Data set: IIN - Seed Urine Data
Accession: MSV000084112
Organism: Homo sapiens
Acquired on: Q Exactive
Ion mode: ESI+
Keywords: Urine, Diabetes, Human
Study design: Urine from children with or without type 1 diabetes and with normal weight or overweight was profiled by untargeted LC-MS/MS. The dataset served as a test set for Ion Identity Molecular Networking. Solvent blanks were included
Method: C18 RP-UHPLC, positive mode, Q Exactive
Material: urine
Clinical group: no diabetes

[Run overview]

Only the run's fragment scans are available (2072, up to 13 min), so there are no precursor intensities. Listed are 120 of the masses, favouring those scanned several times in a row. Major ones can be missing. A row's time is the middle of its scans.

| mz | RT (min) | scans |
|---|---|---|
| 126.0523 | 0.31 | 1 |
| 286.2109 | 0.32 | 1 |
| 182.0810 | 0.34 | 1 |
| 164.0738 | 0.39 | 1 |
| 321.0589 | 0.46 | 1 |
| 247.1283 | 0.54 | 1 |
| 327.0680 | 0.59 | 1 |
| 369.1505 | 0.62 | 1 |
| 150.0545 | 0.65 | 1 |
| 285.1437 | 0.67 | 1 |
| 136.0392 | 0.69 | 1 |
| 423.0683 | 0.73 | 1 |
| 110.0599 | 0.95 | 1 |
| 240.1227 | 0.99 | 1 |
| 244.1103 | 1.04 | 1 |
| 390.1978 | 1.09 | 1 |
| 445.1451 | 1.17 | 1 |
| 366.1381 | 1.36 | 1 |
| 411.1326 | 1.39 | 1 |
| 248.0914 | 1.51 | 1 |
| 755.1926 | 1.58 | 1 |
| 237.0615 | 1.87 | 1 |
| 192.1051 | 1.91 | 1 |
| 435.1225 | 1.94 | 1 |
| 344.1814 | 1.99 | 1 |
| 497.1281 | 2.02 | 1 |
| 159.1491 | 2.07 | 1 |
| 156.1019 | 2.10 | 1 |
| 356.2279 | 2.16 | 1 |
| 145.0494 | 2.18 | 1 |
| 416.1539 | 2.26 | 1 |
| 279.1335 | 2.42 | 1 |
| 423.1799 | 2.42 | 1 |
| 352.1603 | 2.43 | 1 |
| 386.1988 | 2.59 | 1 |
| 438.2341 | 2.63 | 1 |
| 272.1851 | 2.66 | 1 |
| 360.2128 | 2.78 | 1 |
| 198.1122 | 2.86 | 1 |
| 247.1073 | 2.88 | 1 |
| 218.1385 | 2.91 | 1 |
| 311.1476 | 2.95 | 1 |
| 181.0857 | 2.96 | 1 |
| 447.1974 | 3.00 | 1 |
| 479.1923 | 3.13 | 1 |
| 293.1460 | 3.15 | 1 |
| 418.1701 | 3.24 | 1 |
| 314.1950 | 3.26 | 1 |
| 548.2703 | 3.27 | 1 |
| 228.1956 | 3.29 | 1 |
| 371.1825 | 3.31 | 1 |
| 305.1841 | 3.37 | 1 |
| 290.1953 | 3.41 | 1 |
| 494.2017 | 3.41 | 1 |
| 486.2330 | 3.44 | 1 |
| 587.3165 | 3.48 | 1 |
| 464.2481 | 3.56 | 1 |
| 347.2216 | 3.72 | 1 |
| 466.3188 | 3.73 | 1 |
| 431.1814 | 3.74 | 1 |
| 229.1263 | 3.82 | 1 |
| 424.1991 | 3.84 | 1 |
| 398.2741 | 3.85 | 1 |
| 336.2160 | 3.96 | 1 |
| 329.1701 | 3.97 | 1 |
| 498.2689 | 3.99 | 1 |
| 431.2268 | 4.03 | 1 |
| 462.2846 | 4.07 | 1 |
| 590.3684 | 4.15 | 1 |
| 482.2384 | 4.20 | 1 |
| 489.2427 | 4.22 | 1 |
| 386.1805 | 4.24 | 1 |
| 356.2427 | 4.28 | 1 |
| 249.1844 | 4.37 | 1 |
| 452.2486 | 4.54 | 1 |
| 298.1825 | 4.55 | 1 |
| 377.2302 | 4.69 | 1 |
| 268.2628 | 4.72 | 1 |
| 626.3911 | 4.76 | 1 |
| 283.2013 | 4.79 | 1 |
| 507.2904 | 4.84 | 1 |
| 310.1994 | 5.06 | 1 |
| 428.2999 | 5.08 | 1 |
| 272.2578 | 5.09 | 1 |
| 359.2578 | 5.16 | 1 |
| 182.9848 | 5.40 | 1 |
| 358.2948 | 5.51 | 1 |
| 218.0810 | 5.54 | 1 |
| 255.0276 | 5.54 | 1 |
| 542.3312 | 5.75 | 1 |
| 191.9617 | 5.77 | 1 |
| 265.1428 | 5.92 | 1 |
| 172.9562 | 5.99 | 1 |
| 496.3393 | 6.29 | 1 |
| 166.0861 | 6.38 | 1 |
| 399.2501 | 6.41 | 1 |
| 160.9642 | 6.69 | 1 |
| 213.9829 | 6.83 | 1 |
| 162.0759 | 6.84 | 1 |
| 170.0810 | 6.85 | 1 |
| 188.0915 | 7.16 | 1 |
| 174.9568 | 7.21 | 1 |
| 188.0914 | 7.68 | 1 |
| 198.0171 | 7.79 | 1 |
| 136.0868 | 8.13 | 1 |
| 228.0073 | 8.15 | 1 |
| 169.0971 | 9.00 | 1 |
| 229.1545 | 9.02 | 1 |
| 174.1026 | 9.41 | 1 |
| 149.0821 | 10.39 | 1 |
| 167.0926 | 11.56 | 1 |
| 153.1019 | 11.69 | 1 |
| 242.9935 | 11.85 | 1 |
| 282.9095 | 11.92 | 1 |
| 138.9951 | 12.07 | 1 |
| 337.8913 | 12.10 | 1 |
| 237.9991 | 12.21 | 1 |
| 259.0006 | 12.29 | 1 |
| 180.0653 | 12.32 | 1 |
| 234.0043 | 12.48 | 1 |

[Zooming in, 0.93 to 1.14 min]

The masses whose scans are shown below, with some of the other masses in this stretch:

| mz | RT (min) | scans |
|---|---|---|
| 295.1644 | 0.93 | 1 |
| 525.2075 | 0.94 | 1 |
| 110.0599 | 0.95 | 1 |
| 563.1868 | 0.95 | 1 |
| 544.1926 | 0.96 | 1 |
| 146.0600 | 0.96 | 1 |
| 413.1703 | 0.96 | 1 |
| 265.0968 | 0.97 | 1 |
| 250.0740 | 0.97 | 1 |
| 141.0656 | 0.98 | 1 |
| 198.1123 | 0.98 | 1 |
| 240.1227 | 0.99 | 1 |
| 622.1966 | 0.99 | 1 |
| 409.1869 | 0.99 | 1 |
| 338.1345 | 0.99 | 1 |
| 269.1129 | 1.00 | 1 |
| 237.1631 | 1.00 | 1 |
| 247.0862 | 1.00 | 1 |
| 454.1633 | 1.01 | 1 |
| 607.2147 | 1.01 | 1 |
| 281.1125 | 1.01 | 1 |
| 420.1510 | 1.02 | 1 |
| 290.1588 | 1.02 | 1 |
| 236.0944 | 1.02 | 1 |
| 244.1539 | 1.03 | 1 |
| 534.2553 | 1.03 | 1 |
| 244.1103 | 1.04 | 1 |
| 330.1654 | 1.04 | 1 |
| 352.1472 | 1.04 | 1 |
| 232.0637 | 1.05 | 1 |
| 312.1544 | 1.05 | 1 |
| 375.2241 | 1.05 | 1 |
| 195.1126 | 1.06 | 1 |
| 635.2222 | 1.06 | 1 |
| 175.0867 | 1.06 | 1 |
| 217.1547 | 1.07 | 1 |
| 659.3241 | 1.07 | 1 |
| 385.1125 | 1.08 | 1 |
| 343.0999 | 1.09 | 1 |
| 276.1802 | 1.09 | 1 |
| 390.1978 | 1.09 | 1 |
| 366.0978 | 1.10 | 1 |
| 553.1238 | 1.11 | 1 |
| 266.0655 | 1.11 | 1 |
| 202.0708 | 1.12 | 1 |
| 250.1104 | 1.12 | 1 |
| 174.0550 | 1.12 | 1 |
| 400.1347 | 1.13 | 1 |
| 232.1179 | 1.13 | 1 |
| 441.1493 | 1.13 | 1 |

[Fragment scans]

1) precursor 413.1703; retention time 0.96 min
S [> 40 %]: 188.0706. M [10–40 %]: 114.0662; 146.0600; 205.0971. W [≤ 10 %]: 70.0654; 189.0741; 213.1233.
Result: Tentative formulas, best first: C14H29N4O8S+ 0.17.

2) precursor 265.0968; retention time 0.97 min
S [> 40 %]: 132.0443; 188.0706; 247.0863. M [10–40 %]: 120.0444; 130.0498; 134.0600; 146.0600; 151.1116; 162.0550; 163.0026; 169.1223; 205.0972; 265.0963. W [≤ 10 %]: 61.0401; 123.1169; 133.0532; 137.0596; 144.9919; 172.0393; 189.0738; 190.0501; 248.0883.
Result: C16H13N2O2+; most likely C16H12N2O2 as [M+H]+. No structure assigned. Confidence 0.79.
Peak formulas, by exact mass:
- 265.0963 = C16H13N2O2+ precursor
- 247.0863 = C16H11N2O+
- 188.0706 = C11H10NO2+
- 172.0393 = C10H6NO2+
- 162.0550 = C9H8NO2+
- 146.0600 = C9H8NO+
- 137.0596 = C8H9O2+
- 134.0600 = C8H8NO+
- 132.0443 = C8H6NO+
- 120.0444 = C7H6NO+
Structure candidates for C16H12N2O2 [M+H]+, most likely first:
- 2-(3-oxo-1,2-dihydroindol-2-yl)-1,2-dihydroindol-3-one, O=C1c2ccccc2NC1C1Nc2ccccc2C1=O: 0.29
- 3-(2-oxo-1,3-dihydroindol-3-yl)-1,3-dihydroindol-2-one, O=C1Nc2ccccc2C1C1C(=O)Nc2ccccc21: 0.05
- 1-(3-oxo-1,2-dihydroindol-2-yl)-2H-indol-3-one, O=C1CN(C2Nc3ccccc3C2=O)c2ccccc21: 0.04
- other: 0.62

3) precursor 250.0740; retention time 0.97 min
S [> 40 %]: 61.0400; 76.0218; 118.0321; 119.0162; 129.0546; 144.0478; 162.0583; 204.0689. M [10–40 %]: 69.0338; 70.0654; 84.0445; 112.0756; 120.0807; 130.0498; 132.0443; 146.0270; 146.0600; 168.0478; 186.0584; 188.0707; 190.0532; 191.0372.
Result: C9H16NO5S+; most likely C9H15NO5S as [M+H]+. No structure assigned. Confidence 0.74.
Peak formulas, by exact mass:
- 204.0689 = C8H14NO3S+
- 191.0372 = C7H11O4S+
- 190.0532 = C7H12NO3S+
- 186.0584 = C8H12NO2S+
- 168.0478 = C8H10NOS+
- 162.0583 = C6H12NO2S+
- 146.0600 = C9H8NO+
- 146.0270 = C5H8NO2S+
- 144.0478 = C6H10NOS+
- 132.0443 = C8H6NO+
- 130.0498 = C5H8NO3+
- 129.0546 = C6H9O3+
- 120.0807 = C8H10N+
- 119.0162 = C4H7O2S+
- 118.0321 = C4H8NOS+
- 112.0756 = C6H10NO+
- 84.0445 = C4H6NO+
- 76.0218 = C2H6NS+
- 70.0654 = C4H8N+
- 69.0338 = C4H5O+

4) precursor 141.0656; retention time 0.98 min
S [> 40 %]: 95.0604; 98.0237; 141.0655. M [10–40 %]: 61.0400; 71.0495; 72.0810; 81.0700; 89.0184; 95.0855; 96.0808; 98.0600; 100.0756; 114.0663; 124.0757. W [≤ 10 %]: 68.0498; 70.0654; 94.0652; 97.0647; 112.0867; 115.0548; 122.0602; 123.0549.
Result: C6H9N2O2+; most likely C6H8N2O2 as [M+H]+. No structure assigned. Confidence 0.89.
Peak formulas, by exact mass:
- 141.0655 = C6H9N2O2+ precursor
- 123.0549 = C6H7N2O+
- 98.0600 = C5H8NO+
- 98.0237 = C4H4NO2+
- 95.0604 = C5H7N2+
- 71.0495 = C4H7O+
- 70.0654 = C4H8N+
- 68.0498 = C4H6N+

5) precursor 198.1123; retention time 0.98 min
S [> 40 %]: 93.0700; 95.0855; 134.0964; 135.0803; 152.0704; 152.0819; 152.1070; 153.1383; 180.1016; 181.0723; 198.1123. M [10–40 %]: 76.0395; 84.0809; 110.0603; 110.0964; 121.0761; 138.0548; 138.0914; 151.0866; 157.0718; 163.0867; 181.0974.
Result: C10H16NO3+; most likely C10H15NO3 as [M+H]+. No structure assigned. Confidence 0.91.
Peak formulas, by exact mass:
- 198.1123 = C10H16NO3+ precursor
- 180.1016 = C10H14NO2+
- 152.1070 = C9H14NO+
- 152.0704 = C8H10NO2+
- 138.0914 = C8H12NO+
- 138.0548 = C7H8NO2+
- 135.0803 = C9H11O+
- 134.0964 = C9H12N+
- 110.0964 = C7H12N+
- 110.0603 = C6H8NO+
- 95.0855 = C7H11+
- 93.0700 = C7H9+
- 84.0809 = C5H10N+
- 76.0395 = C2H6NO2+

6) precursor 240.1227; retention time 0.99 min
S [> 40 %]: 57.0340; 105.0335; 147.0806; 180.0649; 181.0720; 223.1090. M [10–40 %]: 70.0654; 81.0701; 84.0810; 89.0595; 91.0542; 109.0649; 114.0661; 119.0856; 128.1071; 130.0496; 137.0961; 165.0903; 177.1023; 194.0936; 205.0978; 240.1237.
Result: Ion formula probably C12H18NO4+. Confidence 0.81.
Peak formulas, by exact mass:
- 240.1237 = C12H18NO4+ precursor
- 194.0936 = C11H14O3+•
- 180.0649 = C9H10NO3+
- 165.0903 = C10H13O2+
- 147.0806 = C10H11O+
- 137.0961 = C9H13O+
- 130.0496 = C5H8NO3+
- 128.1071 = C7H14NO+
- 119.0856 = C9H11+
- 109.0649 = C7H9O+
- 105.0335 = C7H5O+
- 91.0542 = C7H7+
- 89.0595 = C4H9O2+
- 84.0810 = C5H10N+
- 81.0701 = C6H9+
- 70.0654 = C4H8N+
- 57.0340 = C3H5O+

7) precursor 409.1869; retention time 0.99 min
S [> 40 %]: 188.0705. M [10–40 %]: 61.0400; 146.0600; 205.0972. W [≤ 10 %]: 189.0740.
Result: Ion formula C22H25N4O4+; adduct and structure open. Confidence 0.99. Class: Indoles and derivatives.
Peak formulas, by exact mass:
- 205.0972 = C11H13N2O2+
- 188.0705 = C11H10NO2+
- 146.0600 = C9H8NO+

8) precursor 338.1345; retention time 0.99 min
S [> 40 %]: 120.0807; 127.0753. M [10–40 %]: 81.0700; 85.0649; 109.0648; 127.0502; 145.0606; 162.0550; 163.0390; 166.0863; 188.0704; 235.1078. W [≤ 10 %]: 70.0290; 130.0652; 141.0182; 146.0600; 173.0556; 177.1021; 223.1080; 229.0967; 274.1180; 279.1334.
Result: [M+H]+ of C15H19N3O6; a weak lead is Asp-Gly-Phe, NC(CC(=O)O)C(=O)NCC(=O)NC(Cc1ccccc1)C(=O)O or something close to it. Confidence 0.51.
Peak formulas, by exact mass:
- 279.1334 = C14H19N2O4+
- 274.1180 = C14H16N3O3+
- 235.1078 = C12H15N2O3+
- 229.0967 = C13H13N2O2+
- 223.1080 = C11H15N2O3+
- 188.0704 = C11H10NO2+
- 177.1021 = C10H13N2O+
- 173.0556 = C6H9N2O4+
- 166.0863 = C9H12NO2+
- 163.0390 = C9H7O3+
- 162.0550 = C9H8NO2+
- 146.0600 = C9H8NO+
- 145.0606 = C5H9N2O3+
- 141.0182 = C6H5O4+
- 130.0652 = C9H8N+
- 127.0753 = C7H11O2+
- 127.0502 = C5H7N2O2+
- 120.0807 = C8H10N+
- 109.0648 = C7H9O+
- 85.0649 = C5H9O+
- 81.0700 = C6H9+
- 70.0290 = C3H4NO+
Structure candidates for C15H19N3O6 [M+H]+, most likely first:
- Asp-Gly-Phe, NC(CC(=O)O)C(=O)NCC(=O)NC(Cc1ccccc1)C(=O)O: 0.22
- other: 0.78

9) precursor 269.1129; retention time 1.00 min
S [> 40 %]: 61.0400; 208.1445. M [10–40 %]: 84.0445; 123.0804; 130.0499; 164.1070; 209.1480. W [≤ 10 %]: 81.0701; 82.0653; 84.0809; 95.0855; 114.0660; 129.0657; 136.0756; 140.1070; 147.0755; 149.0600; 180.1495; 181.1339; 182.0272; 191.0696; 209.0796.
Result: Ion formula probably C12H17N2O5+. Confidence 0.59.
Peak formulas, by exact mass:
- 191.0696 = C11H11O3+
- 181.1339 = C10H17N2O+
- 164.1070 = C10H14NO+
- 149.0600 = C9H9O2+
- 147.0755 = C5H11N2O3+
- 140.1070 = C8H14NO+
- 136.0756 = C8H10NO+
- 130.0499 = C5H8NO3+
- 129.0657 = C5H9N2O2+
- 123.0804 = C8H11O+
- 95.0855 = C7H11+
- 84.0809 = C5H10N+
- 84.0445 = C4H6NO+
- 82.0653 = C5H8N+
- 81.0701 = C6H9+

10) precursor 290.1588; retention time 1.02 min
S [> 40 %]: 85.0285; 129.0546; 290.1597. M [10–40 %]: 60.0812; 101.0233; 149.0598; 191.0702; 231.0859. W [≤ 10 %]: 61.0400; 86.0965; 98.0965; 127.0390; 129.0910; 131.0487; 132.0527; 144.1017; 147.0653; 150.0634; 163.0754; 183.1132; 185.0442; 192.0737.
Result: Level 3: CAR 6:1;O2 | C13H23NO6 | [M+H]+.
Peak formulas, by exact mass:
- 290.1597 = C13H24NO6+ precursor
- 231.0859 = C10H15O6+
- 191.0702 = C11H11O3+
- 163.0754 = C10H11O2+
- 149.0598 = C9H9O2+
- 147.0653 = C6H11O4+
- 144.1017 = C7H14NO2+
- 131.0487 = C9H7O+
- 129.0910 = C7H13O2+
- 129.0546 = C6H9O3+
- 127.0390 = C6H7O3+
- 101.0233 = C4H5O3+
- 98.0965 = C6H12N+
- 86.0965 = C5H12N+
- 85.0285 = C4H5O2+
- 60.0812 = C3H10N+

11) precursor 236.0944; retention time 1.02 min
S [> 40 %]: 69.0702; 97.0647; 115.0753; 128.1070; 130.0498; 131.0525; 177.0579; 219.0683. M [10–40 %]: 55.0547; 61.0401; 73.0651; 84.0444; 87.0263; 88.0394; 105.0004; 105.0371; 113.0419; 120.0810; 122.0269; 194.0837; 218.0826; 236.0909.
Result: C9H18NO4S+; most likely C9H17NO4S as [M+H]+. No structure assigned. Confidence 0.98.
Peak formulas, by exact mass:
- 219.0683 = C9H15O4S+
- 194.0837 = C7H16NO3S+
- 177.0579 = C7H13O3S+
- 131.0525 = C6H11OS+
- 130.0498 = C5H8NO3+
- 128.1070 = C7H14NO+
- 122.0269 = C3H8NO2S+
- 120.0810 = C8H10N+
- 115.0753 = C6H11O2+
- 113.0419 = C6H9S+
- 105.0371 = C4H9OS+
- 105.0004 = C3H5O2S+
- 97.0647 = C6H9O+
- 88.0394 = C3H6NO2+
- 87.0263 = C4H7S+
- 84.0444 = C4H6NO+
- 73.0651 = C4H9O+
- 69.0702 = C5H9+
- 55.0547 = C4H7+
Structure candidates for C9H17NO4S [M+H]+, most likely first:
- 6-(2-amino-2-carboxyethyl)sulfanylhexanoic acid, NC(CSCCCCCC(=O)O)C(=O)O: 0.38
- other: 0.62

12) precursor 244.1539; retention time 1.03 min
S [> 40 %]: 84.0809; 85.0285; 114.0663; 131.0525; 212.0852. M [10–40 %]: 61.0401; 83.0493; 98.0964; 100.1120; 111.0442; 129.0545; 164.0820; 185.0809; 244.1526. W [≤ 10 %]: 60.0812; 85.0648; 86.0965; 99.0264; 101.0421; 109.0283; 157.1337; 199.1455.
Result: Lipid: CAR 5:1 (C12H21NO4, [M+H]+). The chain is known only by its carbons and double bonds.
Peak formulas, by exact mass:
- 244.1526 = C12H22NO4+ precursor
- 185.0809 = C9H13O4+
- 129.0545 = C6H9O3+
- 111.0442 = C6H7O2+
- 109.0283 = C6H5O2+
- 100.1120 = C6H14N+
- 98.0964 = C6H12N+
- 86.0965 = C5H12N+
- 85.0648 = C5H9O+
- 85.0285 = C4H5O2+
- 84.0809 = C5H10N+
- 83.0493 = C5H7O+
- 60.0812 = C3H10N+

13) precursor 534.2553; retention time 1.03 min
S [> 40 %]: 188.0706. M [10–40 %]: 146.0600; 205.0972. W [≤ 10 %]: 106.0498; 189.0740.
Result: Ion formula C25H36N5O8+; adduct and structure open. Confidence 0.90.
Peak formulas, by exact mass:
- 205.0972 = C11H13N2O2+
- 188.0706 = C11H10NO2+
- 146.0600 = C9H8NO+
- 106.0498 = C3H8NO3+

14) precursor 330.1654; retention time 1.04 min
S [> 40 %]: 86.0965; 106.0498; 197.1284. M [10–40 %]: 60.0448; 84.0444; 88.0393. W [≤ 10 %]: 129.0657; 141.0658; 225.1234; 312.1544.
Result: Ion formula C14H24N3O6+; adduct and structure open. Confidence 1.00. Class: Carboxylic acids and derivatives.
Peak formulas, by exact mass:
- 312.1544 = C14H22N3O5+
- 225.1234 = C11H17N2O3+
- 197.1284 = C10H17N2O2+
- 141.0658 = C6H9N2O2+
- 129.0657 = C5H9N2O2+
- 106.0498 = C3H8NO3+
- 88.0393 = C3H6NO2+
- 86.0965 = C5H12N+
- 84.0444 = C4H6NO+
- 60.0448 = C2H6NO+

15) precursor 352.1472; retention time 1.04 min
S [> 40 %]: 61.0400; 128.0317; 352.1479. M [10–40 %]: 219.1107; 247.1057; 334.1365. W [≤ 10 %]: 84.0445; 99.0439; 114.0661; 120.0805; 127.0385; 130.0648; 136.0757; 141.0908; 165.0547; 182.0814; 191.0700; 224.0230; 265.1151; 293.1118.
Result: C14H23N3NaO6+; most likely C14H23N3O6 as [M+Na]+. No structure assigned. Confidence 0.90.
Peak formulas, by exact mass:
- 352.1479 = C14H23N3NaO6+ precursor
- 334.1365 = C14H21N3NaO5+
- 265.1151 = C11H18N2NaO4+
- 247.1057 = C11H16N2NaO3+
- 219.1107 = C10H16N2NaO2+
- 191.0700 = C11H11O3+
- 182.0814 = C9H12NO3+
- 165.0547 = C9H9O3+
- 141.0908 = C8H13O2+
- 136.0757 = C8H10NO+
- 130.0648 = C9H8N+
- 128.0317 = C3H7NNaO3+
- 127.0385 = C6H7O3+
- 120.0805 = C8H10N+
- 114.0661 = C4H8N3O+
- 99.0439 = C5H7O2+
- 84.0445 = C4H6NO+

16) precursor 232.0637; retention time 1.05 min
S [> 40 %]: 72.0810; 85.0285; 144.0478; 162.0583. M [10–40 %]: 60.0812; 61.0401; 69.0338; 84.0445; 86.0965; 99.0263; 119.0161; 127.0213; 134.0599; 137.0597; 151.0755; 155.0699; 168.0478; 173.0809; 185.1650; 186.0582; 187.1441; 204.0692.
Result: Appears at about the same time as scan 3, and together they fit one molecule, C9H15NO5S, as [M+H]+ there and [M+H-H2O]+ here. That would make the ion C9H14NO4S+.
Peak formulas, by exact mass:
- 204.0692 = C8H14NO3S+
- 186.0582 = C8H12NO2S+
- 173.0809 = C8H13O4+
- 168.0478 = C8H10NOS+
- 162.0583 = C6H12NO2S+
- 155.0699 = C8H11O3+
- 151.0755 = C9H11O2+
- 144.0478 = C6H10NOS+
- 137.0597 = C8H9O2+
- 134.0599 = C8H8NO+
- 127.0213 = C6H7OS+
- 119.0161 = C4H7O2S+
- 99.0263 = C5H7S+
- 86.0965 = C5H12N+
- 85.0285 = C4H5O2+
- 84.0445 = C4H6NO+
- 72.0810 = C4H10N+
- 69.0338 = C4H5O+
- 60.0812 = C3H10N+

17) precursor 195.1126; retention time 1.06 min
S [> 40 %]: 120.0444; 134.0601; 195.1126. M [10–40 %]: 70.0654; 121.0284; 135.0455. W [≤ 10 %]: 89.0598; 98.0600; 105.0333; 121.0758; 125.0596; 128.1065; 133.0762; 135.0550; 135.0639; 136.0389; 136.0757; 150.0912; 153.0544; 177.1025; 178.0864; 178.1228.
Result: Ion formula C10H15N2O2+; adduct and structure open. Confidence 1.00.
Peak formulas, by exact mass:
- 195.1126 = C10H15N2O2+ precursor
- 178.0864 = C10H12NO2+
- 177.1025 = C10H13N2O+
- 150.0912 = C9H12NO+
- 136.0757 = C8H10NO+
- 136.0389 = C7H6NO2+
- 135.0550 = C7H7N2O+
- 134.0601 = C8H8NO+
- 133.0762 = C8H9N2+
- 128.1065 = C7H14NO+
- 125.0596 = C7H9O2+
- 121.0758 = C7H9N2+
- 121.0284 = C7H5O2+
- 120.0444 = C7H6NO+
- 105.0333 = C7H5O+
- 98.0600 = C5H8NO+
- 70.0654 = C4H8N+

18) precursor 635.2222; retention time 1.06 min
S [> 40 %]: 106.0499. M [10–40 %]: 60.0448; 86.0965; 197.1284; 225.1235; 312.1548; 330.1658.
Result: By mass alone: 106.0499 C3H8NO3+, 86.0965 C5H12N+, 60.0448 C2H6NO+.

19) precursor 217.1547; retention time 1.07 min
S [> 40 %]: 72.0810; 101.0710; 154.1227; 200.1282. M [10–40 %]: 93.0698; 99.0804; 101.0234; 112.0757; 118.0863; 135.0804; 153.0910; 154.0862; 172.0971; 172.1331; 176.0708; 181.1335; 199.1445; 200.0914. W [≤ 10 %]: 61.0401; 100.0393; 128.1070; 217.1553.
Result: C10H21N2O3+; most likely C10H20N2O3 as [M+H]+. No structure assigned. Confidence 0.94. Class: Carboxylic acids and derivatives.
Peak formulas, by exact mass:
- 217.1553 = C10H21N2O3+ precursor
- 200.1282 = C10H18NO3+
- 199.1445 = C10H19N2O2+
- 181.1335 = C10H17N2O+
- 172.1331 = C9H18NO2+
- 172.0971 = C8H14NO3+
- 154.1227 = C9H16NO+
- 154.0862 = C8H12NO2+
- 153.0910 = C9H13O2+
- 135.0804 = C9H11O+
- 128.1070 = C7H14NO+
- 118.0863 = C5H12NO2+
- 112.0757 = C6H10NO+
- 101.0710 = C4H9N2O+
- 101.0234 = C4H5O3+
- 100.0393 = C4H6NO2+
- 99.0804 = C6H11O+
- 93.0698 = C7H9+
- 72.0810 = C4H10N+
Structure candidates for C10H20N2O3 [M+H]+, most likely first:
- CCCCCC(=O)NC(CCN)C(=O)O (in silico): 0.15
- other: 0.85

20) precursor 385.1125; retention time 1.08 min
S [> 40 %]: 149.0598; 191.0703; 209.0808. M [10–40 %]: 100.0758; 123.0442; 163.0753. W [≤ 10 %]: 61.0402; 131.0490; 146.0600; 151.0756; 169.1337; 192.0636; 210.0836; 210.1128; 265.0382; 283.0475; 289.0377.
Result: Ion formula C17H21O10+; adduct and structure open. Confidence 0.99.
Peak formulas, by exact mass:
- 209.0808 = C11H13O4+
- 191.0703 = C11H11O3+
- 163.0753 = C10H11O2+
- 151.0756 = C9H11O2+
- 149.0598 = C9H9O2+
- 131.0490 = C9H7O+
- 123.0442 = C7H7O2+

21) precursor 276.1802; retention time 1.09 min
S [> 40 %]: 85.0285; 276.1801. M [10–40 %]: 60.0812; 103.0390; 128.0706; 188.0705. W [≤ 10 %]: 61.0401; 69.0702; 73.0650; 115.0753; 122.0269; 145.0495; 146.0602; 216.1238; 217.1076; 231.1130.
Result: Fragments are those of a acylcarnitine. Mass fits CAR 6:0;O, C13H25NO5, as [M+H]+.
Peak formulas, by exact mass:
- 276.1801 = C13H26NO5+ precursor
- 217.1076 = C10H17O5+
- 216.1238 = C10H18NO4+
- 146.0602 = C9H8NO+
- 145.0495 = C6H9O4+
- 128.0706 = C6H10NO2+
- 115.0753 = C6H11O2+
- 103.0390 = C4H7O3+
- 85.0285 = C4H5O2+
- 73.0650 = C4H9O+
- 69.0702 = C5H9+
- 60.0812 = C3H10N+

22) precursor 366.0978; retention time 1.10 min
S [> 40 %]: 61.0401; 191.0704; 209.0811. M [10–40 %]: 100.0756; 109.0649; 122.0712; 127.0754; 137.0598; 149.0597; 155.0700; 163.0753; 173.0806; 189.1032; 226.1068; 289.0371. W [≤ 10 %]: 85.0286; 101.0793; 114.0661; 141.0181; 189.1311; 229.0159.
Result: By mass alone: 127.0754 C7H11O2+, 122.0712 C6H8N3+, 109.0649 C7H9O+, 100.0756 C5H10NO+.

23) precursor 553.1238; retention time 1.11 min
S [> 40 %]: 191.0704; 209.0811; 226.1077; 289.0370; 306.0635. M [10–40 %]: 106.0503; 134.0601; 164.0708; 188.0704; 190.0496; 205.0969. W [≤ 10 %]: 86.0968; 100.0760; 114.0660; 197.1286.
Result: Tentative formulas, best first: C30H21N2O9+ 0.11. By mass alone: 114.0660 C4H8N3O+, 106.0503 C3H8NO3+, 86.0968 C5H12N+.

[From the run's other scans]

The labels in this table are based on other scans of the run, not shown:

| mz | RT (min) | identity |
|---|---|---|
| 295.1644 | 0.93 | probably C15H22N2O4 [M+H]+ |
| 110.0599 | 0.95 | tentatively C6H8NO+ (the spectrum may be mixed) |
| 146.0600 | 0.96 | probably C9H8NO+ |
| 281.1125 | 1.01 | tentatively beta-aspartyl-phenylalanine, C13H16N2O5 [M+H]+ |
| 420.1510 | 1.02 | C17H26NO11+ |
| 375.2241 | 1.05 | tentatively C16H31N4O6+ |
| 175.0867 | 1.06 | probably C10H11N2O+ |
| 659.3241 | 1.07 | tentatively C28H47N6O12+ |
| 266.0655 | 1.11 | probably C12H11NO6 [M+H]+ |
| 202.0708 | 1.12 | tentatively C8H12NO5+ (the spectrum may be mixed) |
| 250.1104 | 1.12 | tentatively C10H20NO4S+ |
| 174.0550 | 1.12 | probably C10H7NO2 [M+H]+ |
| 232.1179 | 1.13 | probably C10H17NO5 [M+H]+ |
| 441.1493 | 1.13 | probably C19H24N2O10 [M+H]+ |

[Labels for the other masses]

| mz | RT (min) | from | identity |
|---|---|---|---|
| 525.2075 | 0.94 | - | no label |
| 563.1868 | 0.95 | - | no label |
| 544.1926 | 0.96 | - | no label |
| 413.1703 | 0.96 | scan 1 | no label |
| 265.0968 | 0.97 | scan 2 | probably C16H12N2O2 [M+H]+ |
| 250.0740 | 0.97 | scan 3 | probably C9H15NO5S [M+H]+ |
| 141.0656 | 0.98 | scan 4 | probably C6H8N2O2 [M+H]+ |
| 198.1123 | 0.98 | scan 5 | probably C10H15NO3 [M+H]+ |
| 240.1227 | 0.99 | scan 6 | tentatively C12H18NO4+ |
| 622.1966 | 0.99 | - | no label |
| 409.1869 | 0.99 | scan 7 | C22H25N4O4+ |
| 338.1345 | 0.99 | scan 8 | tentatively Asp-Gly-Phe or an isomer, C15H19N3O6 [M+H]+ |
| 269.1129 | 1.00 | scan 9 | tentatively C12H17N2O5+ |
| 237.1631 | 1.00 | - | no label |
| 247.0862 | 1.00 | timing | probably [M+H-H2O]+ of the molecule that gives 265.0968 (C16H12N2O2) |
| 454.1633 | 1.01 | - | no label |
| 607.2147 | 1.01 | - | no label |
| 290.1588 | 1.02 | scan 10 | CAR 6:1;O2, C13H23NO6 [M+H]+ |
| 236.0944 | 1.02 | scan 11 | probably C9H17NO4S [M+H]+ |
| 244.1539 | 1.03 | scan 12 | CAR 5:1, C12H21NO4 [M+H]+ |
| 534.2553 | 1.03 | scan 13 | C25H36N5O8+ |
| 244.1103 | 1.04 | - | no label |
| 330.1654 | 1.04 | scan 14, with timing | probably [M+H]+ of the molecule that gives 352.1472 (C14H23N3O6) |
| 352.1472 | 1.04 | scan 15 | probably C14H23N3O6 [M+Na]+ |
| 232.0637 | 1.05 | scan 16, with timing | probably [M+H-H2O]+ of the molecule that gives 250.0740 (C9H15NO5S) |
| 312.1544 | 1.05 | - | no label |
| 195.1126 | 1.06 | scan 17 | C10H15N2O2+ |
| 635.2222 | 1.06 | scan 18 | no label |
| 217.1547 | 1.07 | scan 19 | probably C10H20N2O3 [M+H]+ |
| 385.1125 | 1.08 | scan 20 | C17H21O10+ |
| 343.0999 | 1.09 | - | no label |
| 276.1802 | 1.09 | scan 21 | CAR 6:0;O, C13H25NO5 [M+H]+ |
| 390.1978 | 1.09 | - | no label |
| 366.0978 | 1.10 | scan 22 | no label |
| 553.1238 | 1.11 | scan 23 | no label |
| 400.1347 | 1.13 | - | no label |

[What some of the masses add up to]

- At 0.97 min, 2 masses probably come from one molecule, C16H12N2O2: 265.0968 [M+H]+ and 247.0862 [M+H-H2O]+.
- At 0.97 min, 2 masses probably come from one molecule, C9H15NO5S: 250.0740 [M+H]+ and 232.0637 [M+H-H2O]+.
- At 1.04 min, 2 masses probably come from one molecule, C14H23N3O6: 352.1472 [M+Na]+ and 330.1654 [M+H]+.